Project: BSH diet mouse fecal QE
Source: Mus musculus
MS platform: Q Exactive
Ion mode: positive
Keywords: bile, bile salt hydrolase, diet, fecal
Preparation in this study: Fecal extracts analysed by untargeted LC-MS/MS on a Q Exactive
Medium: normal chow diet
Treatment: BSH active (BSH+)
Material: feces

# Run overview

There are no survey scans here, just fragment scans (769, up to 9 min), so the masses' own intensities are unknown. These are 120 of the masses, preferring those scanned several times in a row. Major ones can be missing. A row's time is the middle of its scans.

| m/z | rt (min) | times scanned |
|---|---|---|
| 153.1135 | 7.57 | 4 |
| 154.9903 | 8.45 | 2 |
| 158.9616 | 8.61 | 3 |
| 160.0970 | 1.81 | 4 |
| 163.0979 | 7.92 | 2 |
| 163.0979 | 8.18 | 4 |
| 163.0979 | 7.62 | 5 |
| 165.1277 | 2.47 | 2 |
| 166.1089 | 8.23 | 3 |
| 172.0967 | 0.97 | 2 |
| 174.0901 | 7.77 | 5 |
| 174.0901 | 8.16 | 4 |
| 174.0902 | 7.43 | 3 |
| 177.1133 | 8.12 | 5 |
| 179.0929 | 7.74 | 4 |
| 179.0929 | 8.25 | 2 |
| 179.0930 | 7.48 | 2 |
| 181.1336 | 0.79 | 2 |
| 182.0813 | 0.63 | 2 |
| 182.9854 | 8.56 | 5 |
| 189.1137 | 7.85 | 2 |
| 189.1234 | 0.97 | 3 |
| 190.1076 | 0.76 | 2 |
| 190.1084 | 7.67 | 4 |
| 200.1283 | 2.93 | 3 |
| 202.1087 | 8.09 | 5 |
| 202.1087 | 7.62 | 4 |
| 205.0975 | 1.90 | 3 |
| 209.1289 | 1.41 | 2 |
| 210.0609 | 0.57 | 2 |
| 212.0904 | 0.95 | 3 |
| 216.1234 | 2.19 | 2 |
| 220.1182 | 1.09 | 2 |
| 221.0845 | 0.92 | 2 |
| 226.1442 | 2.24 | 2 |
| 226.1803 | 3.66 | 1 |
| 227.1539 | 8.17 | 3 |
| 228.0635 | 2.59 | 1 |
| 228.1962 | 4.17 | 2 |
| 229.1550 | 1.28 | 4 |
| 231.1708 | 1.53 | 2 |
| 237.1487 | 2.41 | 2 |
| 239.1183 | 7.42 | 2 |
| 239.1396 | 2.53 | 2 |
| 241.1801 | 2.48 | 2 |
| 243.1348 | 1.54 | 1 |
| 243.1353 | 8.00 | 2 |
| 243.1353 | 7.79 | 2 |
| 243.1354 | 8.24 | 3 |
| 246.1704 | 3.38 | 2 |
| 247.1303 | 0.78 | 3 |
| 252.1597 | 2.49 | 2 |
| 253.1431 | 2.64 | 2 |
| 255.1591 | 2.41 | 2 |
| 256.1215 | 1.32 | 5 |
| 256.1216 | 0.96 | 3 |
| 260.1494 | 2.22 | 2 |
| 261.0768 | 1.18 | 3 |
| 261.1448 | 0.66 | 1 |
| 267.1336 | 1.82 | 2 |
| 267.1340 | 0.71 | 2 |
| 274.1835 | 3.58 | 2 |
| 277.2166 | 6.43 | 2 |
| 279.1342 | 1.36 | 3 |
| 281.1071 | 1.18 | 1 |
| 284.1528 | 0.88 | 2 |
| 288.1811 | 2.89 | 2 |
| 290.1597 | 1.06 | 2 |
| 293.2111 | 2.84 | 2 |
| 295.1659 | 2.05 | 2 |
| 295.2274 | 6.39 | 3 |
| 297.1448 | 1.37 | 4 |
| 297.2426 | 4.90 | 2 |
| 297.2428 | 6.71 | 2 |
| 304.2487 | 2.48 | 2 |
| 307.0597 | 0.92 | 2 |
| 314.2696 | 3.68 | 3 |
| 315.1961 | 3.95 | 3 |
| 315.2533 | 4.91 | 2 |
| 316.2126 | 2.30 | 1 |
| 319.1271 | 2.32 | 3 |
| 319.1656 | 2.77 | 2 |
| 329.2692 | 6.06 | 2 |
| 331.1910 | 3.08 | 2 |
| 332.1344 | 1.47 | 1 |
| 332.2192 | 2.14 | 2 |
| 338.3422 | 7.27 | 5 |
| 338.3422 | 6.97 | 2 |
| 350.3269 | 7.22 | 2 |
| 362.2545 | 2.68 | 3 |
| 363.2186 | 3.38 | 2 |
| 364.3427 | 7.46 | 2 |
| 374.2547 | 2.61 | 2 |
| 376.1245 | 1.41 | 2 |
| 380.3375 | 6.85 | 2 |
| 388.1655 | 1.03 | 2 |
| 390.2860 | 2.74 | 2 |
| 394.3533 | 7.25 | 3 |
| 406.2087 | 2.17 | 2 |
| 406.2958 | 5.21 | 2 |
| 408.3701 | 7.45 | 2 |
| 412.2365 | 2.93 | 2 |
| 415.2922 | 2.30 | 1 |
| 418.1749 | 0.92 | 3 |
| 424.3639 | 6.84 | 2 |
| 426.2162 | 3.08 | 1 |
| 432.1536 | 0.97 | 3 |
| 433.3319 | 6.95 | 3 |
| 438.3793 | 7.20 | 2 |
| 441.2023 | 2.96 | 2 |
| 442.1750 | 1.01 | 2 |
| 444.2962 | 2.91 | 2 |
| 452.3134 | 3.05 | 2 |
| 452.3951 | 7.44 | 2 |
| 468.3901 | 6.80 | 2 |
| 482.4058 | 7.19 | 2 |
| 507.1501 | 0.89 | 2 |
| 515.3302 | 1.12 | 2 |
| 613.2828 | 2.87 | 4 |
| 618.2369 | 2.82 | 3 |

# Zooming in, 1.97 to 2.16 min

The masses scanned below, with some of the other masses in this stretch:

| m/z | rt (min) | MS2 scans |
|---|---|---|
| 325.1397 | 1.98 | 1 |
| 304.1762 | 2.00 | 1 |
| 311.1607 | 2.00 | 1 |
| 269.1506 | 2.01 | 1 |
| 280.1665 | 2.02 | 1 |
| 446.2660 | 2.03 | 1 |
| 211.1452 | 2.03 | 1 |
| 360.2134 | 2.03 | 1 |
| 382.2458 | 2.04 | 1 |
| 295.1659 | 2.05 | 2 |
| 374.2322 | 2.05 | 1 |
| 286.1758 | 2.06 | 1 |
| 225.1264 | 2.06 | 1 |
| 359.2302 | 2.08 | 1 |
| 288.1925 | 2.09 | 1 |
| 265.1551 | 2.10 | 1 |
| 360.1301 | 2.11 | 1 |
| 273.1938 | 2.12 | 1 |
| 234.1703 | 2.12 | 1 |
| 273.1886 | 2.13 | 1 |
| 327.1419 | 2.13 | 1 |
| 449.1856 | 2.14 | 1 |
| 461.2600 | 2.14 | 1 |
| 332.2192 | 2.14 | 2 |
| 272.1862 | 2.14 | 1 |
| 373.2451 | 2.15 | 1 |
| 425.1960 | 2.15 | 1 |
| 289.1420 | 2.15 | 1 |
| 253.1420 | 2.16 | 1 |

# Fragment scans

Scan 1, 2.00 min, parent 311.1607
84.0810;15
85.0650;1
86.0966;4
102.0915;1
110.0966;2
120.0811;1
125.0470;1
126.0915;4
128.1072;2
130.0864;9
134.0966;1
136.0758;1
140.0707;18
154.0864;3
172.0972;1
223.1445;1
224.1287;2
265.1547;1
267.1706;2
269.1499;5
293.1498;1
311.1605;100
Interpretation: Likely formula C15H22N2O5 ([M+H]+, ion C15H23N2O5+). (p = 0.98). Likely class: Carboxylic acids and derivatives.
Structure candidates for C15H22N2O5 [M+H]+, most likely first:
  COc1cn(CCCCC(NC(C)=O)C(=O)O)c(C)cc1=O (in silico): 7%
  CCc1c(O)c(=O)ccn1CCCCC(NC(C)=O)C(=O)O (in silico): 3%
  not listed: 90%
Peak formulas, by exact mass:
  311.1605 C15H23N2O5+ (precursor)
  293.1498 C15H21N2O4+ loss of H2O
  269.1499 C13H21N2O4+ loss of C2H2O
  267.1706 C14H23N2O3+ loss of CO2
  224.1287 C12H18NO3+ loss of C3H5NO2
  223.1445 C12H19N2O2+ loss of C3H4O3
  172.0972 C8H14NO3+
  154.0864 C8H12NO2+
  140.0707 C7H10NO2+
  130.0864 C6H12NO2+
  128.1072 C7H14NO+
  126.0915 C7H12NO+
  120.0811 C8H10N+
  110.0966 C7H12N+
  86.0966 C5H12N+
  85.0650 C5H9O+
  84.0810 C5H10N+

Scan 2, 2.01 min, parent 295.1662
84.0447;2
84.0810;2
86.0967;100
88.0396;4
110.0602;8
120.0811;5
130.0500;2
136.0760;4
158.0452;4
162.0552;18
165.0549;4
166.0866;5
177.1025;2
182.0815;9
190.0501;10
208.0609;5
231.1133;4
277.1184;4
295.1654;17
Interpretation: [M+H]+ of C15H22N2O4; a weak lead is H-Leu-Tyr-OH, CC(C)CC(N)C(=O)NC(Cc1ccc(O)cc1)C(=O)O or something close to it. (p = 0.53). Likely class: Carboxylic acids and derivatives.
Peak formulas, by exact mass:
  295.1654 C15H23N2O4+ (precursor)
  208.0609 C10H10NO4+ loss of C5H13N
  182.0815 C9H12NO3+
  166.0866 C9H12NO2+
  162.0552 C9H8NO2+
  136.0760 C8H10NO+
  120.0811 C8H10N+
  110.0602 C6H8NO+
  88.0396 C3H6NO2+
  86.0967 C5H12N+

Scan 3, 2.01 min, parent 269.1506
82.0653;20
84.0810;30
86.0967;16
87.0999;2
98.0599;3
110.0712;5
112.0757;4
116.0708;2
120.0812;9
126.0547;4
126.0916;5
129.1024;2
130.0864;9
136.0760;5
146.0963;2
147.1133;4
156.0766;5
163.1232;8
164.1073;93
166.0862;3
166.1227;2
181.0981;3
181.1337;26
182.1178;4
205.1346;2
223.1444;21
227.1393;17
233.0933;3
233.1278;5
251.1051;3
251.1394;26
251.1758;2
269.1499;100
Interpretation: Likely formula C13H20N2O4 ([M+H]+, ion C13H21N2O4+). (p = 0.94).
Structure candidates for C13H20N2O4 [M+H]+, most likely first:
  C#CCCC(=O)NCCCCC(NC(C)=O)C(=O)O (in silico): 13%
  CC(=O)NC(CCCCNCc1ccco1)C(=O)O: 13%
  not listed: 74%
Peak formulas, by exact mass:
  269.1499 C13H21N2O4+ (precursor)
  251.1394 C13H19N2O3+ loss of H2O
  233.1278 C13H17N2O2+ loss of 2 H2O
  227.1393 C11H19N2O3+ loss of C2H2O
  223.1444 C12H19N2O2+ loss of CH2O2
  182.1178 C10H16NO2+ loss of C3H5NO2
  181.1337 C10H17N2O+ loss of C3H4O3
  164.1073 C10H14NO+
  163.1232 C10H15N2+
  136.0760 C8H10NO+
  130.0864 C6H12NO2+
  126.0916 C7H12NO+
  126.0547 C6H8NO2+
  120.0812 C8H10N+
  86.0967 C5H12N+
  84.0810 C5H10N+
  82.0653 C5H8N+

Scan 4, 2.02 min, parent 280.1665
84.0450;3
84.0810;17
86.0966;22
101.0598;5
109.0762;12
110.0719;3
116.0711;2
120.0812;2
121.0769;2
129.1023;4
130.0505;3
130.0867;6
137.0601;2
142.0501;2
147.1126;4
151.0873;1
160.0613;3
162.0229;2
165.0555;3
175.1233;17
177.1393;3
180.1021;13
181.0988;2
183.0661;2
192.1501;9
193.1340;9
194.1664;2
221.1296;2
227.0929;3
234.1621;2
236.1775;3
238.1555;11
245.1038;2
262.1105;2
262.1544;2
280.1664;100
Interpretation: Likely formula C14H21N3O3 ([M+H]+, ion C14H22N3O3+). (p = 0.79).
Peak formulas, by exact mass:
  280.1664 C14H22N3O3+ (precursor)
  262.1544 C14H20N3O2+ loss of H2O
  238.1555 C12H20N3O2+ loss of C2H2O
  221.1296 C12H17N2O2+ loss of C2H5NO
  193.1340 C11H17N2O+ loss of C3H5NO2
  192.1501 C11H18N3+ loss of C3H4O3
  180.1021 C10H14NO2+
  177.1393 C11H17N2+
  175.1233 C11H15N2+
  165.0555 C9H9O3+
  151.0873 C8H11N2O+
  147.1126 C6H15N2O2+
  142.0501 C6H8NO3+
  137.0601 C8H9O2+
  130.0867 C6H12NO2+
  130.0505 C5H8NO3+
  129.1023 C6H13N2O+
  121.0769 C7H9N2+
  120.0812 C8H10N+
  116.0711 C5H10NO2+
  110.0719 C5H8N3+
  109.0762 C6H9N2+
  101.0598 C5H9O2+
  86.0966 C5H12N+
  84.0810 C5H10N+
  84.0450 C4H6NO+

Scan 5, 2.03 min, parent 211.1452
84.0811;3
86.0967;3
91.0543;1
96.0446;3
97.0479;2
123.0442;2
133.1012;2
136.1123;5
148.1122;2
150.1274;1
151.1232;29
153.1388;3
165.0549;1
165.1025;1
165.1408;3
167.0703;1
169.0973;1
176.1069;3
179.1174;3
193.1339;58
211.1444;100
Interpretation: Composition C11H19N2O2+; not identified further. (p = 1.00).
Peak formulas, by exact mass:
  211.1444 C11H19N2O2+ (precursor)
  193.1339 C11H17N2O+ loss of H2O
  179.1174 C10H15N2O+ loss of CH4O
  176.1069 C11H14NO+ loss of H2O + NH3
  153.1388 C9H17N2+ loss of C2H2O2
  151.1232 C9H15N2+ loss of C2H4O2
  136.1123 C9H14N+ loss of C2H5NO2
  96.0446 C5H6NO+
  86.0967 C5H12N+
  84.0811 C5H10N+

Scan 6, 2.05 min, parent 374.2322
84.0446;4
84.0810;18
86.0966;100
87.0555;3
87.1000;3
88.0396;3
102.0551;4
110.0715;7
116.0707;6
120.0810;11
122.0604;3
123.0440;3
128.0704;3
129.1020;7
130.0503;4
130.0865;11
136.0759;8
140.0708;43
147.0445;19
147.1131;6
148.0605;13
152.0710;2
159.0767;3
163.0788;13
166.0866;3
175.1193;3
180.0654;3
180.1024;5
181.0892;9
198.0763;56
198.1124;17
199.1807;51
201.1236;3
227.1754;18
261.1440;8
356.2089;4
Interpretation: By mass alone: 148.0605 C5H10NO4+, 147.1131 C6H15N2O2+, 140.0708 C7H10NO2+, 136.0759 C8H10NO+, 130.0865 C6H12NO2+, 120.0810 C8H10N+, 116.0707 C5H10NO2+, 110.0715 C5H8N3+, 86.0966 C5H12N+, 84.0810 C5H10N+. Often a marker: 86.0966 (leucine or isoleucine immonium), 84.0810 (lysine or pipecolate immonium); isomers are possible.

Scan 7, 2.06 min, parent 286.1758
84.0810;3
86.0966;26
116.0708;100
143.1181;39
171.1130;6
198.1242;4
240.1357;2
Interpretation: Likely formula C13H23N3O4 ([M+H]+, ion C13H24N3O4+). (p = 0.97). Likely class: Carboxylic acids and derivatives.
Structure candidates for C13H23N3O4 [M+H]+, most likely first:
  Gly-Leu-Pro, CC(C)CC(NC(=O)CN)C(=O)N1CCCC1C(=O)O: 14%
  Ala-Val-Pro, CC(N)C(=O)NC(C(=O)N1CCCC1C(=O)O)C(C)C: 9%
  Gly-Ile-Pro, CCC(C)C(NC(=O)CN)C(=O)N1CCCC1C(=O)O: 6%
  CC(C)CC(N)C(=O)NCC(=O)N1CCCC1C(=O)O: 6%
  Val-Ala-Pro, CC(NC(=O)C(N)C(C)C)C(=O)N1CCCC1C(=O)O: 3%
  not listed: 62%
Peak formulas, by exact mass:
  171.1130 C8H15N2O2+
  143.1181 C7H15N2O+
  116.0708 C5H10NO2+
  86.0966 C5H12N+

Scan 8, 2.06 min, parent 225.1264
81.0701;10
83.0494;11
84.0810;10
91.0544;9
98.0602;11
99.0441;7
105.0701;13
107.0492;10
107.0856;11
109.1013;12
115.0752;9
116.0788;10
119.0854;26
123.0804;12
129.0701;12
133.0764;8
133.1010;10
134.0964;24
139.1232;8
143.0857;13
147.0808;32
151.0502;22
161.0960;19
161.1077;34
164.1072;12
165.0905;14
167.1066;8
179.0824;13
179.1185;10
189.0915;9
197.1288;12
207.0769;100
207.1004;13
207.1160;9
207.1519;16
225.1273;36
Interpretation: By mass alone: 143.0857 C11H11+, 133.1010 C10H13+, 129.0701 C10H9+, 123.0804 C8H11O+, 119.0854 C9H11+, 109.1013 C8H13+, 107.0856 C8H11+, 107.0492 C7H7O+, 105.0701 C8H9+, 91.0544 C7H7+, 83.0494 C5H7O+, 81.0701 C6H9+.

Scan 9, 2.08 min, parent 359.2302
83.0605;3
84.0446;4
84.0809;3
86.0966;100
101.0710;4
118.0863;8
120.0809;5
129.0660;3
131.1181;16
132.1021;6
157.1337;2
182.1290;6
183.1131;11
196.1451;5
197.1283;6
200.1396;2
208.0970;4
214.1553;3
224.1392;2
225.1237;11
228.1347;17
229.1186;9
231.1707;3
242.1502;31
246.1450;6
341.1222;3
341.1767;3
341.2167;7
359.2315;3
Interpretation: Likely formula C16H30N4O5 ([M+H]+, ion C16H31N4O5+). (p = 0.98). Likely class: Carboxylic acids and derivatives.
Structure candidates for C16H30N4O5 [M+H]+, most likely first:
  Ile-Gln-Val, CCC(C)C(N)C(=O)NC(CCC(N)=O)C(=O)NC(C(=O)O)C(C)C: 19%
  Leu-Gln-Val, CC(C)CC(N)C(=O)NC(CCC(N)=O)C(=O)NC(C(=O)O)C(C)C: 11%
  not listed: 70%
Peak formulas, by exact mass:
  359.2315 C16H31N4O5+ (precursor)
  246.1450 C10H20N3O4+
  242.1502 C11H20N3O3+
  229.1186 C10H17N2O4+
  228.1347 C10H18N3O3+
  225.1237 C11H17N2O3+
  197.1283 C10H17N2O2+
  196.1451 C10H18N3O+
  183.1131 C9H15N2O2+
  182.1290 C9H16N3O+
  132.1021 C6H14NO2+
  131.1181 C6H15N2O+
  120.0809 C8H10N+
  118.0863 C5H12NO2+
  86.0966 C5H12N+

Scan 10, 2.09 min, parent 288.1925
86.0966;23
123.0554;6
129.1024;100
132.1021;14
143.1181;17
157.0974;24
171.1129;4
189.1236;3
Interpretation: Likely formula C13H25N3O4 ([M+H]+, ion C13H26N3O4+). (p = 0.96). Likely class: Carboxylic acids and derivatives.
Structure candidates for C13H25N3O4 [M+H]+, most likely first:
  Gly-Val-Leu, CC(C)CC(NC(=O)C(NC(=O)CN)C(C)C)C(=O)O: 32%
  Gly-Val-Ile, CCC(C)C(NC(=O)C(NC(=O)CN)C(C)C)C(=O)O: 7%
  not listed: 61%
Peak formulas, by exact mass:
  171.1129 C8H15N2O2+
  157.0974 C7H13N2O2+
  143.1181 C7H15N2O+
  132.1021 C6H14NO2+
  129.1024 C6H13N2O+
  123.0554 C6H7N2O+
  86.0966 C5H12N+

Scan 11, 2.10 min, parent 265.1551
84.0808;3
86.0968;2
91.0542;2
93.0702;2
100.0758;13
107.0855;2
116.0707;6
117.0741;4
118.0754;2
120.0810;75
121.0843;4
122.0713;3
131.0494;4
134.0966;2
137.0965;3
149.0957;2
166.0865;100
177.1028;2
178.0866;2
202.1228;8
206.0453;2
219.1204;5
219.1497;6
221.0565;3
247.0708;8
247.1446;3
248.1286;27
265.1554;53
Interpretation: Likely formula C14H20N2O3 ([M+H]+, ion C14H21N2O3+). (p = 0.94). Likely class: Carboxylic acids and derivatives.
Peak formulas, by exact mass:
  265.1554 C14H21N2O3+ (precursor)
  248.1286 C14H18NO3+ loss of NH3
  219.1497 C13H19N2O+ loss of CH2O2
  202.1228 C13H16NO+ loss of CH5NO2
  166.0865 C9H12NO2+ loss of C5H9NO
  131.0494 C9H7O+
  120.0810 C8H10N+
  116.0707 C5H10NO2+
  100.0758 C5H10NO+

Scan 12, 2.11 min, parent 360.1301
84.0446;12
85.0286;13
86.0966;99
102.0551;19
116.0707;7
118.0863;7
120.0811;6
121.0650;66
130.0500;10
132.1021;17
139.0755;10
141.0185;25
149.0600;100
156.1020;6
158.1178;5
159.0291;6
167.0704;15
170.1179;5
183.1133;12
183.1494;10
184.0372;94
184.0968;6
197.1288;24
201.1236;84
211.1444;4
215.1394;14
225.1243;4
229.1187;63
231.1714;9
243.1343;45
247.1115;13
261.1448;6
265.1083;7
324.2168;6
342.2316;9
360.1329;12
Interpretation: By mass alone: 170.1179 C9H16NO2+, 159.0291 C6H7O5+, 156.1020 C8H14NO2+, 141.0185 C6H5O4+, 132.1021 C6H14NO2+, 130.0500 C5H8NO3+, 121.0650 C8H9O+, 120.0811 C8H10N+, 118.0863 C5H12NO2+, 116.0707 C5H10NO2+, 102.0551 C4H8NO2+, 86.0966 C5H12N+, 85.0286 C4H5O2+, 84.0446 C4H6NO+. Often a marker: 86.0966 (leucine or isoleucine immonium); isomers are possible.

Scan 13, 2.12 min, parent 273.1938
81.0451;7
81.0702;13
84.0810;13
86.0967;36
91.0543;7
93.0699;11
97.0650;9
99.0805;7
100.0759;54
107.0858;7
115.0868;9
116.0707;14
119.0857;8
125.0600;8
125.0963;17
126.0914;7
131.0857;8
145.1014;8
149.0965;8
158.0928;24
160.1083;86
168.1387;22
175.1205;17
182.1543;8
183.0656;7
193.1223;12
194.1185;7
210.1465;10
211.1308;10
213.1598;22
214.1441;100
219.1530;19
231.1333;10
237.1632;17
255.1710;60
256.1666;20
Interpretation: Neutral losses: NH3 to 256.1666. By mass alone: 168.1387 C10H18NO+, 160.1083 C6H14N3O2+, 158.0928 C6H12N3O2+, 149.0965 C10H13O+, 126.0914 C7H12NO+, 125.0963 C8H13O+, 119.0857 C9H11+, 116.0707 C5H10NO2+, 115.0868 C5H11N2O+, 107.0858 C8H11+, 100.0759 C5H10NO+, 99.0805 C6H11O+, 97.0650 C6H9O+, 93.0699 C7H9+, 91.0543 C7H7+, 86.0967 C5H12N+, 84.0810 C5H10N+, 81.0702 C6H9+, 81.0451 C4H5N2+. Often a marker: 86.0967 (leucine or isoleucine immonium); isomers are possible.

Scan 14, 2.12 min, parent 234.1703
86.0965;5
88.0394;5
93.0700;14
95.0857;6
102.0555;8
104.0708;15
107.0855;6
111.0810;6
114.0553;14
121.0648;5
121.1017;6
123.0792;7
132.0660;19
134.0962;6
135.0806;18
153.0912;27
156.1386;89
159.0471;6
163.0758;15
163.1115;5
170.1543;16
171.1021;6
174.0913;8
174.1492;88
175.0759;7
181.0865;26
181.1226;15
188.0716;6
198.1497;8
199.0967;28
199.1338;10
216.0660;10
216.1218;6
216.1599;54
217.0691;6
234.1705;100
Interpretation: Likely formula C11H23NO4 ([M+H]+, ion C11H24NO4+). (p = 0.91).
Peak formulas, by exact mass:
  234.1705 C11H24NO4+ (precursor)
  216.1599 C11H22NO3+ loss of H2O
  199.1338 C11H19O3+ loss of H2O + NH3
  198.1497 C11H20NO2+ loss of 2 H2O
  181.1226 C11H17O2+ loss of 2 H2O + NH3
  174.1492 C9H20NO2+ loss of C2H4O2
  171.1021 C9H15O3+
  170.1543 C10H20NO+ loss of CH2O2 + H2O
  163.1115 C11H15O+
  156.1386 C9H18NO+ loss of C2H6O3
  153.0912 C9H13O2+
  135.0806 C9H11O+
  134.0962 C9H12N+
  132.0660 C5H10NO3+
  121.1017 C9H13+
  121.0648 C8H9O+
  114.0553 C5H8NO2+
  111.0810 C7H11O+
  107.0855 C8H11+
  104.0708 C4H10NO2+
  102.0555 C4H8NO2+
  95.0857 C7H11+
  93.0700 C7H9+
  88.0394 C3H6NO2+
  86.0965 C5H12N+

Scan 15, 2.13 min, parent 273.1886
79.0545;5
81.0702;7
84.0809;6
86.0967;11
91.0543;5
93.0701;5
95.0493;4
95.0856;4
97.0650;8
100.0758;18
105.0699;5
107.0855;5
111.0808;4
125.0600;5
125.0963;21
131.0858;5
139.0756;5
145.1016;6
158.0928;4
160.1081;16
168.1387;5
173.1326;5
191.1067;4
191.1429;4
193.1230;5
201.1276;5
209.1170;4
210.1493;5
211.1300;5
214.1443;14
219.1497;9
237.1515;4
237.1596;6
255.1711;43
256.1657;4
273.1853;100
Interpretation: By mass alone: 125.0963 C8H13O+, 111.0808 C7H11O+, 97.0650 C6H9O+, 95.0856 C7H11+, 86.0967 C5H12N+, 81.0702 C6H9+. Often a marker: 86.0967 (leucine or isoleucine immonium); isomers are possible.

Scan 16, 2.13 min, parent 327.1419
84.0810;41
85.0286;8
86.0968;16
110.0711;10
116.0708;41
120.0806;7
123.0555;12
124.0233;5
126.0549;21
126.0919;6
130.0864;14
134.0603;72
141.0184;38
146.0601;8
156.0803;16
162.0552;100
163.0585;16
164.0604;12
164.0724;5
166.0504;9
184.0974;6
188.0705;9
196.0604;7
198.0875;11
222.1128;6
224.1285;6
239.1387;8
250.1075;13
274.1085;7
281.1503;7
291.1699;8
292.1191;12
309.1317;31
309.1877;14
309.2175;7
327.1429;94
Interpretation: Neutral losses: H2O to 309.1317. By mass alone: 130.0864 C6H12NO2+, 126.0919 C7H12NO+, 126.0549 C6H8NO2+, 123.0555 C6H7N2O+, 120.0806 C8H10N+, 116.0708 C5H10NO2+, 110.0711 C5H8N3+, 86.0968 C5H12N+, 85.0286 C4H5O2+, 84.0810 C5H10N+. Often a marker: 86.0968 (leucine or isoleucine immonium), 84.0810 (lysine or pipecolate immonium); isomers are possible. Formula candidates: C10H24N4O6P+, score 0.23; C12H19N6O5+, score 0.09.

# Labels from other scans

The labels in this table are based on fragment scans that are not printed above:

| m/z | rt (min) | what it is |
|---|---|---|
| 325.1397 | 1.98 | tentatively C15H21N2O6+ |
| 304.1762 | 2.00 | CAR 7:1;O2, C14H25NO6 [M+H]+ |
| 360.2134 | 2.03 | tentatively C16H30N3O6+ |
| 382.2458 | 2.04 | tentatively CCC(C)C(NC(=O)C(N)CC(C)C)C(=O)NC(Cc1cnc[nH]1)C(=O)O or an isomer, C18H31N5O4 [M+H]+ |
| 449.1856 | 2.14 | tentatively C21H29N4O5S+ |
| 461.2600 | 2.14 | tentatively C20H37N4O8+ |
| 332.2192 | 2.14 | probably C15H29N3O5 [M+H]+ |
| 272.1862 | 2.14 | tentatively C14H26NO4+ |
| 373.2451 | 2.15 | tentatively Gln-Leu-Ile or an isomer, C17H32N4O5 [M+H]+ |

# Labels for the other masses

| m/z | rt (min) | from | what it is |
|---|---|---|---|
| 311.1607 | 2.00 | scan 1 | probably C15H22N2O5 [M+H]+ |
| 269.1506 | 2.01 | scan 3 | probably C13H20N2O4 [M+H]+ |
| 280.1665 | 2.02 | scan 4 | probably C14H21N3O3 [M+H]+ |
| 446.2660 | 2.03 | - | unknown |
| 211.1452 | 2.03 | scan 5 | C11H19N2O2+ |
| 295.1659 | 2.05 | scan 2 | tentatively H-Leu-Tyr-OH or an isomer, C15H22N2O4 [M+H]+ |
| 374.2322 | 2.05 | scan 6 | unknown |
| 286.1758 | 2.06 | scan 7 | probably C13H23N3O4 [M+H]+ |
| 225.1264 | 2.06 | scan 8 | unknown |
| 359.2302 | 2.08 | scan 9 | probably C16H30N4O5 [M+H]+ |
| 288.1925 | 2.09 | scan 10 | probably C13H25N3O4 [M+H]+ |
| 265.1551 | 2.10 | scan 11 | probably C14H20N2O3 [M+H]+ |
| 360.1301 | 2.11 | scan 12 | unknown |
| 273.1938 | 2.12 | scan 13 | unknown |
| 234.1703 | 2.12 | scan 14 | probably C11H23NO4 [M+H]+ |
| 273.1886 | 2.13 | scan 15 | unknown |
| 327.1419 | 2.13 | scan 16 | unknown |
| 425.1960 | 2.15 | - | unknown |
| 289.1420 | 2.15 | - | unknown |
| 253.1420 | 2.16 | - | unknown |